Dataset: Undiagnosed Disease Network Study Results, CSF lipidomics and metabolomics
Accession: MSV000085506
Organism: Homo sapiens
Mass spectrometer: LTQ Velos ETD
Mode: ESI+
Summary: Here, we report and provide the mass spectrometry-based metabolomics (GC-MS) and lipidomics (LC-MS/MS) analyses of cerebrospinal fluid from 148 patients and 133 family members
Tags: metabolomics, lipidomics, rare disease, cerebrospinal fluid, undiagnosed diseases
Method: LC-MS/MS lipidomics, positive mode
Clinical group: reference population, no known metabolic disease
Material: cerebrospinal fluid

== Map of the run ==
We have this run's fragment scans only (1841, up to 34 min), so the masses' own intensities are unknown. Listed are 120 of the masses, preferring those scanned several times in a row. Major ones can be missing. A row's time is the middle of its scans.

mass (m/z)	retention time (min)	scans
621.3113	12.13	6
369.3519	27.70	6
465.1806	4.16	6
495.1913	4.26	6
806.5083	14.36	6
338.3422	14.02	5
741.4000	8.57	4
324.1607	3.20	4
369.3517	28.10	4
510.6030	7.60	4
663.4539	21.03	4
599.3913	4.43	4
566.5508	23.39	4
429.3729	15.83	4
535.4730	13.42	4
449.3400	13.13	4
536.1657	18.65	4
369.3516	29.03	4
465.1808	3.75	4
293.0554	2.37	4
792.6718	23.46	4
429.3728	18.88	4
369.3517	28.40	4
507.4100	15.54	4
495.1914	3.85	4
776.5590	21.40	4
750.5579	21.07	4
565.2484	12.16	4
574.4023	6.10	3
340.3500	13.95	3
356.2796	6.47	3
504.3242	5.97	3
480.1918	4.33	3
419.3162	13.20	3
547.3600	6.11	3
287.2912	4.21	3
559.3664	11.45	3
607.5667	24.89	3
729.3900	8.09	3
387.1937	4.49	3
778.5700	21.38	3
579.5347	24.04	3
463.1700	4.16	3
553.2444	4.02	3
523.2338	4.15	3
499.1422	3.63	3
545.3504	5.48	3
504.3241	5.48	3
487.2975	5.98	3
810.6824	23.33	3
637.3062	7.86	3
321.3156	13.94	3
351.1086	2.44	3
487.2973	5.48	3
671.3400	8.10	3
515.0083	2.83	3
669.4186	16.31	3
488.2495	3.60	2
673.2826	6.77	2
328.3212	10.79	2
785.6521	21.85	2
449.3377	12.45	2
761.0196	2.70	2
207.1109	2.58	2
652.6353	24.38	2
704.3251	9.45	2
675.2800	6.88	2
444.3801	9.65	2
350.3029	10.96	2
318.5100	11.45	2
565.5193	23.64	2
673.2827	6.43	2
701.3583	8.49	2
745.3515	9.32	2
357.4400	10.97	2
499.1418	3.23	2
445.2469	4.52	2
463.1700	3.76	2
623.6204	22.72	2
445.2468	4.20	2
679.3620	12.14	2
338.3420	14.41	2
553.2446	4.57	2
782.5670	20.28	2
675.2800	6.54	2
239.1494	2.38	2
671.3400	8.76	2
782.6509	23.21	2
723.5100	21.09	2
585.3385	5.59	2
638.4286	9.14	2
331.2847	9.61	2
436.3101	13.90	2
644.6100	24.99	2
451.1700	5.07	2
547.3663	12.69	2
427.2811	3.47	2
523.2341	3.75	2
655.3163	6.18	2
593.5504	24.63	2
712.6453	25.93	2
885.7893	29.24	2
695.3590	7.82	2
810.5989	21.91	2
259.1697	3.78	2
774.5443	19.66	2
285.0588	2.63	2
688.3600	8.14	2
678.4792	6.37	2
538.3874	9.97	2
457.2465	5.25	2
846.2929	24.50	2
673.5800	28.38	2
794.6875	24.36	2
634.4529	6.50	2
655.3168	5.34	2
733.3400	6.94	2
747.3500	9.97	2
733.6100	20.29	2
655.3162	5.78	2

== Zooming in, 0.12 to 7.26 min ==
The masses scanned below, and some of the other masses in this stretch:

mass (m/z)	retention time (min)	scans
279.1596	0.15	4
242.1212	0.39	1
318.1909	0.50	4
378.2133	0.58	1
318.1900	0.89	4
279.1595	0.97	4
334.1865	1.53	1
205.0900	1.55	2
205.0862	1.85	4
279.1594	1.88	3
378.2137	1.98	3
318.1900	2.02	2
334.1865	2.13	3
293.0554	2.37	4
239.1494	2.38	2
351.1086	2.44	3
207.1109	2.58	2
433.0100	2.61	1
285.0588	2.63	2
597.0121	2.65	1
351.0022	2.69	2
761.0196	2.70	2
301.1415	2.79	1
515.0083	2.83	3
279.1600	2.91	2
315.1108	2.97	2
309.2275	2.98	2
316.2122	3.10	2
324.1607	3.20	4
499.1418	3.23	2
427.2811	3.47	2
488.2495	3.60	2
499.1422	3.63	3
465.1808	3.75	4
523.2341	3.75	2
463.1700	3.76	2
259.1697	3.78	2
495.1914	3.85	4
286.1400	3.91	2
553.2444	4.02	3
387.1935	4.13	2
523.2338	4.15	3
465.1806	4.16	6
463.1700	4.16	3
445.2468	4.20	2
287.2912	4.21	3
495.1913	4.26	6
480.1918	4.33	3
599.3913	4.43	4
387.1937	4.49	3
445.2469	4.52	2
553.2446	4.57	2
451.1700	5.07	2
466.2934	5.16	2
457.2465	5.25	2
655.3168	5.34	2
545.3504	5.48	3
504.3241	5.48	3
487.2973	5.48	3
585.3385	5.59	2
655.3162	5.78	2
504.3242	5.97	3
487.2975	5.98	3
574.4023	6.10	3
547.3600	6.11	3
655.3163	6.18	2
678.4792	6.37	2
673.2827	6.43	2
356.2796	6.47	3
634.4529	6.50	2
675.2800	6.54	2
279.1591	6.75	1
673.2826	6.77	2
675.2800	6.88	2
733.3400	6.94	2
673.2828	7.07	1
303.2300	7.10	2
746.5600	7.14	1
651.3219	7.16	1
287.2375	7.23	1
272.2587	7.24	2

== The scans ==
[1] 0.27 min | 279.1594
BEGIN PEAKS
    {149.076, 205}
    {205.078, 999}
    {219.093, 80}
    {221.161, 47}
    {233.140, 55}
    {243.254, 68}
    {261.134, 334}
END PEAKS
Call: The ion is C16H23O4+. A better scan would help confirm this. Some main peaks are unassigned, so the spectrum may be mixed.

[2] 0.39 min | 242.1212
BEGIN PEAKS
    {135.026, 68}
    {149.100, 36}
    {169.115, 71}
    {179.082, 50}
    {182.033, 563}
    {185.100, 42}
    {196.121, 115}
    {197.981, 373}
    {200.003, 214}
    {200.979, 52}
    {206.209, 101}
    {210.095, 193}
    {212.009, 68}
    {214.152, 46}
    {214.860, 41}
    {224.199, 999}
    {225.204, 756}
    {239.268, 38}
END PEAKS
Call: Ion formula probably C12H20NO2S+. A better scan would help confirm this. Some main peaks are unassigned, so the spectrum may be mixed.

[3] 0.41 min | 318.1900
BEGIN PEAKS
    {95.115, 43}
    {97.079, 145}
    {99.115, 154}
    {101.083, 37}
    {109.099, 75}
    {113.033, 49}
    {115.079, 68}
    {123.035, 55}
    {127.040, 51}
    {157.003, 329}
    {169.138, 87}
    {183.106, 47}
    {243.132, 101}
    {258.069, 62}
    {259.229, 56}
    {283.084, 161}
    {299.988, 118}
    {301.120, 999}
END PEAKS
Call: The ion is C15H28NO6+. A better scan would help confirm this. Some main peaks are unassigned, so the spectrum may be mixed.

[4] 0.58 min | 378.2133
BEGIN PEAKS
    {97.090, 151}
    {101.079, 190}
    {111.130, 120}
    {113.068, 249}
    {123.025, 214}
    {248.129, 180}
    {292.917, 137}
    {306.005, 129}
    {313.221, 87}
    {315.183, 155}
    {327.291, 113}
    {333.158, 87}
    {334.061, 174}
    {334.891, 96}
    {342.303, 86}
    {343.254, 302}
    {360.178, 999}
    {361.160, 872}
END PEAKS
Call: Ion formula probably C17H32NO8+. A better scan would help confirm this.

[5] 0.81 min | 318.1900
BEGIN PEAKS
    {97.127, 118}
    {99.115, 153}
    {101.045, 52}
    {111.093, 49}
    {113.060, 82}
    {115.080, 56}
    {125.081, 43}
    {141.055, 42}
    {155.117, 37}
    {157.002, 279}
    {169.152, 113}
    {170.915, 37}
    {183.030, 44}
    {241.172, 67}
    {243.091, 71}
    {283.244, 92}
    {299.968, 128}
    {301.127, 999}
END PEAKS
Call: The ion is C15H28NO6+. A better scan would help confirm this. Some main peaks are unassigned, so the spectrum may be mixed.

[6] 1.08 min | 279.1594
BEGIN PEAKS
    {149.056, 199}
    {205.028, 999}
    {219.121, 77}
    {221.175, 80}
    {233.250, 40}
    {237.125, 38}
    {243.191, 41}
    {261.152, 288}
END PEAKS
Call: The ion is C16H23O4+. A better scan would help confirm this. Some main peaks are unassigned, so the spectrum may be mixed.

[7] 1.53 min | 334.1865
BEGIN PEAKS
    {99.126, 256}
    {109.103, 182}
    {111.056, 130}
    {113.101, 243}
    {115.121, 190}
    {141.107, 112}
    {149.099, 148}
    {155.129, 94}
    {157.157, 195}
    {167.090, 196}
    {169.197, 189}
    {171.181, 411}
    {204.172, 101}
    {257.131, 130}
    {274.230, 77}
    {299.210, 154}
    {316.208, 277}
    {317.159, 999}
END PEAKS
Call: Losses from the precursor: NH3 to 317.159. Small ions: 155.129 C7H15N4+, 111.056 C5H7N2O+. No formula scored well. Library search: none.

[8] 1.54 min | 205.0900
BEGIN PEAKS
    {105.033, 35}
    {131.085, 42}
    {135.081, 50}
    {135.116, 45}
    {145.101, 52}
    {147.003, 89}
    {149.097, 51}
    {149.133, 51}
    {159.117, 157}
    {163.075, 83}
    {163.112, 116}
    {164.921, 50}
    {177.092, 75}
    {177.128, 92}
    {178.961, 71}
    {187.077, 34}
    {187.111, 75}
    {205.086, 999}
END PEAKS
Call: Small ions: 131.085 C10H11+. No formula scored well. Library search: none.

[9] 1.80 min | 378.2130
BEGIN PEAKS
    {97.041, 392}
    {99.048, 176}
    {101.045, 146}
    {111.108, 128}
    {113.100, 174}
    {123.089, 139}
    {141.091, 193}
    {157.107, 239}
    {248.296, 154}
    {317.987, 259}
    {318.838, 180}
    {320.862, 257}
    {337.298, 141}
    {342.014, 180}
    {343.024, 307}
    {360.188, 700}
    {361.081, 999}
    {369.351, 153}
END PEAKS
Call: Ion formula probably C18H28N5O4+. A better scan would help confirm this. Some main peaks are unassigned, so the spectrum may be mixed.

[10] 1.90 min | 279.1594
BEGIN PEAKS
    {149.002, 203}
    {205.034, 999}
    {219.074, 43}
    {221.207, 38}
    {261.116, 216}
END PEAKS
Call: The ion is C16H23O4+. A better scan would help confirm this. Some main peaks are unassigned, so the spectrum may be mixed.

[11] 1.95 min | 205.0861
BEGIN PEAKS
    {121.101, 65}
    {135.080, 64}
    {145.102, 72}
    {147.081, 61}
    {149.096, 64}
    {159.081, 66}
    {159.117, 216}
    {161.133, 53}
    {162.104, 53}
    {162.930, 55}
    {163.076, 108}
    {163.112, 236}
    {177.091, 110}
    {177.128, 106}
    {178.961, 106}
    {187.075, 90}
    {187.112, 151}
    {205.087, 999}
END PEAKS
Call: Ion formula probably C12H13O3+.

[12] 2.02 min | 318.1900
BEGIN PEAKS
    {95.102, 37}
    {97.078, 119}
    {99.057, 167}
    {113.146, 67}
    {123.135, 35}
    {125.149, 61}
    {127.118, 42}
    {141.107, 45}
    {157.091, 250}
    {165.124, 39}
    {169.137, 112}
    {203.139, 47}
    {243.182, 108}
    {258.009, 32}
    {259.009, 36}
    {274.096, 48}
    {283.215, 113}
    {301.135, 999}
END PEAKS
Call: The ion is C15H28NO6+. A better scan would help confirm this. Some main peaks are unassigned, so the spectrum may be mixed.

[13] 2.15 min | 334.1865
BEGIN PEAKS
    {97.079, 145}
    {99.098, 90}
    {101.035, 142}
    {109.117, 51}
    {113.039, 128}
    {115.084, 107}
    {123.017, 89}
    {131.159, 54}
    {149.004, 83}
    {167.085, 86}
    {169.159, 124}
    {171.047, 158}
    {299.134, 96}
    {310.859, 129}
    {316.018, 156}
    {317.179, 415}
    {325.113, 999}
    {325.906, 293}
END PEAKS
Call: The ion is C15H28NO7+. A better scan would help confirm this. Some main peaks are unassigned, so the spectrum may be mixed.

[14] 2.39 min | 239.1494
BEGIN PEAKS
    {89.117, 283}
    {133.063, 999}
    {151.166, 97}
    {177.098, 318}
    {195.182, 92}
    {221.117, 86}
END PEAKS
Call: The ion is C10H23O6+. A better scan would help confirm this. Some main peaks are unassigned, so the spectrum may be mixed.

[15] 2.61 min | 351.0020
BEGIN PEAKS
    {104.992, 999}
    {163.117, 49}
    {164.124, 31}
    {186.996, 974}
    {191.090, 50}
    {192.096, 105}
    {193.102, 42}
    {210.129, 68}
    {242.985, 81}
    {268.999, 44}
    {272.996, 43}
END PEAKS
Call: Likely salt cluster ion: C8H12O8Na5+. (p = 0.97)

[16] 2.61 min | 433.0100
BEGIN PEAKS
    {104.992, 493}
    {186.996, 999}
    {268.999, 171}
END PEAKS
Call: Likely salt cluster ion: C10H15O10Na6+. (p = 0.87)

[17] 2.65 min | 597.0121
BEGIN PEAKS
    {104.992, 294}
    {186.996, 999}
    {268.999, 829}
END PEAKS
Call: Likely salt cluster ion: C14H21O14Na8+. (p = 0.94)

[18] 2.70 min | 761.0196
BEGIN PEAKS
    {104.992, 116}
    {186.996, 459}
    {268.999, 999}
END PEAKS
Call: Likely salt cluster ion: C18H27O18Na10+. (p = 0.85)

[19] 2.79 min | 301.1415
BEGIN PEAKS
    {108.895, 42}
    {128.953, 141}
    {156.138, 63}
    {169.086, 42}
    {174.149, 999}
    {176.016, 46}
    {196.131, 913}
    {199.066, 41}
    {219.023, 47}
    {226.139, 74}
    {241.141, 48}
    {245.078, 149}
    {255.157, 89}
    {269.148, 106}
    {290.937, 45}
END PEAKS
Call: The ion is C16H22NaO4+. Another ion of the same compound would help confirm this.

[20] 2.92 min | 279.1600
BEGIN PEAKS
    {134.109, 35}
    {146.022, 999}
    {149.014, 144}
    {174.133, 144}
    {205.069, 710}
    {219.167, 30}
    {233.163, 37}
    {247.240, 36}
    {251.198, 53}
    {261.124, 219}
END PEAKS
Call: Ion formula probably C16H23O4+. A better scan would help confirm this. Some main peaks are unassigned, so the spectrum may be mixed.

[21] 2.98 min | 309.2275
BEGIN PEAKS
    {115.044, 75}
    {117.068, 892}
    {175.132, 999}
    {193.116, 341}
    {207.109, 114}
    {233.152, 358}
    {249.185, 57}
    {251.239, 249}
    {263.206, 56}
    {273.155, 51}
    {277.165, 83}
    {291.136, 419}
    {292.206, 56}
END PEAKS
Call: Ion formula probably C15H33O6+. A better scan would help confirm this. Some main peaks are unassigned, so the spectrum may be mixed.

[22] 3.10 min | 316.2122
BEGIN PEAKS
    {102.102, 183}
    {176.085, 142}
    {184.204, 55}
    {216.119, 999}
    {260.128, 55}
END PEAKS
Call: The ion is C16H30NO5+. A better scan would help confirm this. Some main peaks are unassigned, so the spectrum may be mixed.

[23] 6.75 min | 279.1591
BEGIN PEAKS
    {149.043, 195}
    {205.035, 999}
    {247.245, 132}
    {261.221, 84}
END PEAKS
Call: Ion formula probably C16H23O4+. Some main peaks are unassigned, so the spectrum may be mixed.

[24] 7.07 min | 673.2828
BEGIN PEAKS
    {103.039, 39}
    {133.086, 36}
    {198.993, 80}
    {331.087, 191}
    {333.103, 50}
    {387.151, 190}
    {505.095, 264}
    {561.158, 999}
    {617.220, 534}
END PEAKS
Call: Losses from the precursor: C4H8 to 617.220. Tentative formulas, best first: C33H46NaO13+, score 0.49. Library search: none.

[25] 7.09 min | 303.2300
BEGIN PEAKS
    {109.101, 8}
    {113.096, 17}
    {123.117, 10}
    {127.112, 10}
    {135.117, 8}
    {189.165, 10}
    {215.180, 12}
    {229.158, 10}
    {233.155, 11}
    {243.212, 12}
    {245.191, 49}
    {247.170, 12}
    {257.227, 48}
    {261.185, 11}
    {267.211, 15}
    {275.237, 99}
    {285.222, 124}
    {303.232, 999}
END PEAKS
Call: Ion formula probably C20H31O2+. (p = 0.80).
Peak formulas, by exact mass:
- m/z 303.232 precursor
- m/z 285.222 C20H29O+ (loss of H2O)
- m/z 275.237 C19H31O+ (loss of CO)
- m/z 267.211 C20H27+ (loss of 2 H2O)
- m/z 261.185 C17H25O2+ (loss of C3H6)
- m/z 257.227 C19H29+ (loss of CH2O2)
- m/z 247.170 C16H23O2+ (loss of C4H8)
- m/z 245.191 C17H25O+ (loss of C3H6O)
- m/z 243.212 C18H27+ (loss of C2H4O2)
- m/z 229.158 C16H21O+ (loss of C4H10O)
- m/z 215.180 C16H23+ (loss of C4H8O2)
- m/z 189.165 C14H21+
- m/z 135.117 C10H15+
- m/z 127.112 C8H15O+
- m/z 123.117 C9H15+
- m/z 113.096 C7H13O+
- m/z 109.101 C8H13+

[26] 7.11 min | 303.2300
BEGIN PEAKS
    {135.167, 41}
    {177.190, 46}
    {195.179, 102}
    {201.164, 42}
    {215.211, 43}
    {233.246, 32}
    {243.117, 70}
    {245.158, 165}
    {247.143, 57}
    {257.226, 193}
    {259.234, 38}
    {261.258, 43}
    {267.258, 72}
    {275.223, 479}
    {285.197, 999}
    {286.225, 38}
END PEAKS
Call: Ion formula probably C18H32NaO2+. A better scan would help confirm this. Some main peaks are unassigned, so the spectrum may be mixed.

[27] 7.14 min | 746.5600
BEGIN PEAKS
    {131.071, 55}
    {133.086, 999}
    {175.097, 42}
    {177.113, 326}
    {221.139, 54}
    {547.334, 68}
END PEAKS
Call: Ion formula probably C37H80NO13+. (p = 0.58).
Peak formulas, by exact mass:
- m/z 547.334 C24H51O13+
- m/z 221.139 C10H21O5+
- m/z 177.113 C8H17O4+
- m/z 175.097 C8H15O4+
- m/z 133.086 C6H13O3+
- m/z 131.071 C6H11O3+
Chance of each structure for C37H76O13 [M+NH4]+:
- CCCCCCCCCCCCCOCCOCCOCCOCCOCCOCCOCCOCCOCCOCCOCCOCCO: 44%
- something else: 56%

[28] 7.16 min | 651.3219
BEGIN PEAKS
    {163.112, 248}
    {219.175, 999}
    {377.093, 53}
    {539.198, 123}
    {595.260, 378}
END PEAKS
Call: Losses from the precursor: C4H8 to 595.260. Tentative formulas, best first: C30H51O15+, score 0.87. If right, neutral C30H50O15, [M+H]+. If C30H51O15+: assigned ions: 595.260 C26H43O15+, 539.198 C22H35O15+, 377.093 C11H21O14+, 219.175 C15H23O+, 163.112 C11H15O+. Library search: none.

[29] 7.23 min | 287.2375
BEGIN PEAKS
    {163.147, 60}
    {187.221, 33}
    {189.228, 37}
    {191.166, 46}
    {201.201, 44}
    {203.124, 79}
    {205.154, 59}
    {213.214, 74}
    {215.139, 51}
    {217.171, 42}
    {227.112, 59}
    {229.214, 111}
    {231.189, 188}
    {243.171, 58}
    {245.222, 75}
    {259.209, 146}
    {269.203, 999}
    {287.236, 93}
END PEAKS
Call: Ion formula probably C20H31O+. A better scan would help confirm this. Some main peaks are unassigned, so the spectrum may be mixed.

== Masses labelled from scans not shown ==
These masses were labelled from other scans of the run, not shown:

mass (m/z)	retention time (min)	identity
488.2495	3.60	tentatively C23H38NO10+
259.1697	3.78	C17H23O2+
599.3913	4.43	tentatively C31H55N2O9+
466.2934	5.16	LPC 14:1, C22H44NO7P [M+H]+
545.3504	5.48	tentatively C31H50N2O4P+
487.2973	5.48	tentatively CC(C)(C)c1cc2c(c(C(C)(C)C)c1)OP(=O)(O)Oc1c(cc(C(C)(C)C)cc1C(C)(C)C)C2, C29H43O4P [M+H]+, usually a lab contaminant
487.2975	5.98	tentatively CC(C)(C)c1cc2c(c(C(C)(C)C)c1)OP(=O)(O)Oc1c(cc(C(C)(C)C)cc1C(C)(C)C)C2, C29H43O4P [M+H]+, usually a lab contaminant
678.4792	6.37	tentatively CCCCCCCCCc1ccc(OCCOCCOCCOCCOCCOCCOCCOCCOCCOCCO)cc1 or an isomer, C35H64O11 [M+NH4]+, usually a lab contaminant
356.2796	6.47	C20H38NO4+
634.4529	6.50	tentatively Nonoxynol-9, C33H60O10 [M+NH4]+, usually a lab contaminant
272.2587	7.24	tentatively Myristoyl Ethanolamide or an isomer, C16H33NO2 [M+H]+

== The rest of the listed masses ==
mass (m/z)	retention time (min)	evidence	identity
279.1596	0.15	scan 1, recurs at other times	probably C16H23O4+ (the spectrum may be mixed) (perhaps background, or a peak's tail)
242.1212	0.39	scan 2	tentatively C12H20NO2S+ (the spectrum may be mixed)
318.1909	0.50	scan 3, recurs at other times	probably C15H28NO6+ (the spectrum may be mixed) (perhaps background, or a peak's tail)
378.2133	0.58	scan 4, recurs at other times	tentatively C17H32NO8+ (perhaps background, or a peak's tail)
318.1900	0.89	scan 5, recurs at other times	probably C15H28NO6+ (the spectrum may be mixed) (perhaps background, or a peak's tail)
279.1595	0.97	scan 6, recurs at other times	probably C16H23O4+ (the spectrum may be mixed) (perhaps background, or a peak's tail)
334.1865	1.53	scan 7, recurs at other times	unknown (perhaps background, or a peak's tail)
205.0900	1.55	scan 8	unknown
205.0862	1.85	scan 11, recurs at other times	tentatively C12H13O3+ (perhaps background, or a peak's tail)
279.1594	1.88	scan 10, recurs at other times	probably C16H23O4+ (the spectrum may be mixed) (perhaps background, or a peak's tail)
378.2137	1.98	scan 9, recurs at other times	tentatively C18H28N5O4+ (the spectrum may be mixed) (perhaps background, or a peak's tail)
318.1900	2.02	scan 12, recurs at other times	probably C15H28NO6+ (the spectrum may be mixed) (perhaps background, or a peak's tail)
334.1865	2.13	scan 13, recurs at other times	probably C15H28NO7+ (the spectrum may be mixed) (perhaps background, or a peak's tail)
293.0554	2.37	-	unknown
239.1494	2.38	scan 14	probably C10H23O6+ (the spectrum may be mixed)
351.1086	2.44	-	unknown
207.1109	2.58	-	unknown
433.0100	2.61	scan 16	probably a salt cluster ion
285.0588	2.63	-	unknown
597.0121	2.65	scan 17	probably a salt cluster ion
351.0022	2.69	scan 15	probably a salt cluster ion
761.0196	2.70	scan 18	probably a salt cluster ion
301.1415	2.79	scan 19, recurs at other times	probably C16H22NaO4+ (perhaps background, or a peak's tail)
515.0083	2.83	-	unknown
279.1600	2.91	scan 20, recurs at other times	tentatively C16H23O4+ (the spectrum may be mixed) (perhaps background, or a peak's tail)
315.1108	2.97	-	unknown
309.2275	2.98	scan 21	tentatively C15H33O6+ (the spectrum may be mixed)
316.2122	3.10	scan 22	probably C16H30NO5+ (the spectrum may be mixed)
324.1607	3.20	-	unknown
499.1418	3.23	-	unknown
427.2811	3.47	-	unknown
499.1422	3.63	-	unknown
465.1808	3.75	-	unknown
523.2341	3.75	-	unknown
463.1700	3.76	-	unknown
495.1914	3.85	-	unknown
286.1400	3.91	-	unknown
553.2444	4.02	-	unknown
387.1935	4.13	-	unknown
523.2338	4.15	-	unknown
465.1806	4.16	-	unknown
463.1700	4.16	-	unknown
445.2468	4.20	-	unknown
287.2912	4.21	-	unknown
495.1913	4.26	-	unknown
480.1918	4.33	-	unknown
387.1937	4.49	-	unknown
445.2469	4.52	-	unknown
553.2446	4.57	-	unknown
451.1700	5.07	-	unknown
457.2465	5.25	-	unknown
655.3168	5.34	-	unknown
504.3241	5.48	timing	probably [M+NH4]+ of the molecule that gives 487.2973 (C29H43O4P), usually a lab contaminant
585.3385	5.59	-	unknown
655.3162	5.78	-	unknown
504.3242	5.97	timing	probably [M+NH4]+ of the molecule that gives 487.2975 (C29H43O4P), usually a lab contaminant
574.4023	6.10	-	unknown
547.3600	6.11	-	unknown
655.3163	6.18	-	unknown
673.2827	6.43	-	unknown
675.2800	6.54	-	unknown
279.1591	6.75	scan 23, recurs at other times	tentatively C16H23O4+ (the spectrum may be mixed) (perhaps background, or a peak's tail)
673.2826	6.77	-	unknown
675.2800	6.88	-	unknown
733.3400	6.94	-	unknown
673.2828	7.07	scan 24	unknown
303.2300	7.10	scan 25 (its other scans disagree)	tentatively C20H31O2+
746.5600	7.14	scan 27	tentatively C37H80NO13+
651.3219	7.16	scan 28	unknown
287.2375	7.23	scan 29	tentatively C20H31O+ (the spectrum may be mixed)

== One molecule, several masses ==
- At 5.48 min, 2 masses probably come from one molecule, tentatively CC(C)(C)c1cc2c(c(C(C)(C)C)c1)OP(=O)(O)Oc1c(cc(C(C)(C)C)cc1C(C)(C)C)C2 (C29H43O4P), usually a lab contaminant: 487.2973 [M+H]+ and 504.3241 [M+NH4]+.
- At 5.98 min, 2 masses probably come from one molecule, tentatively CC(C)(C)c1cc2c(c(C(C)(C)C)c1)OP(=O)(O)Oc1c(cc(C(C)(C)C)cc1C(C)(C)C)C2 (C29H43O4P), usually a lab contaminant: 487.2975 [M+H]+ and 504.3242 [M+NH4]+.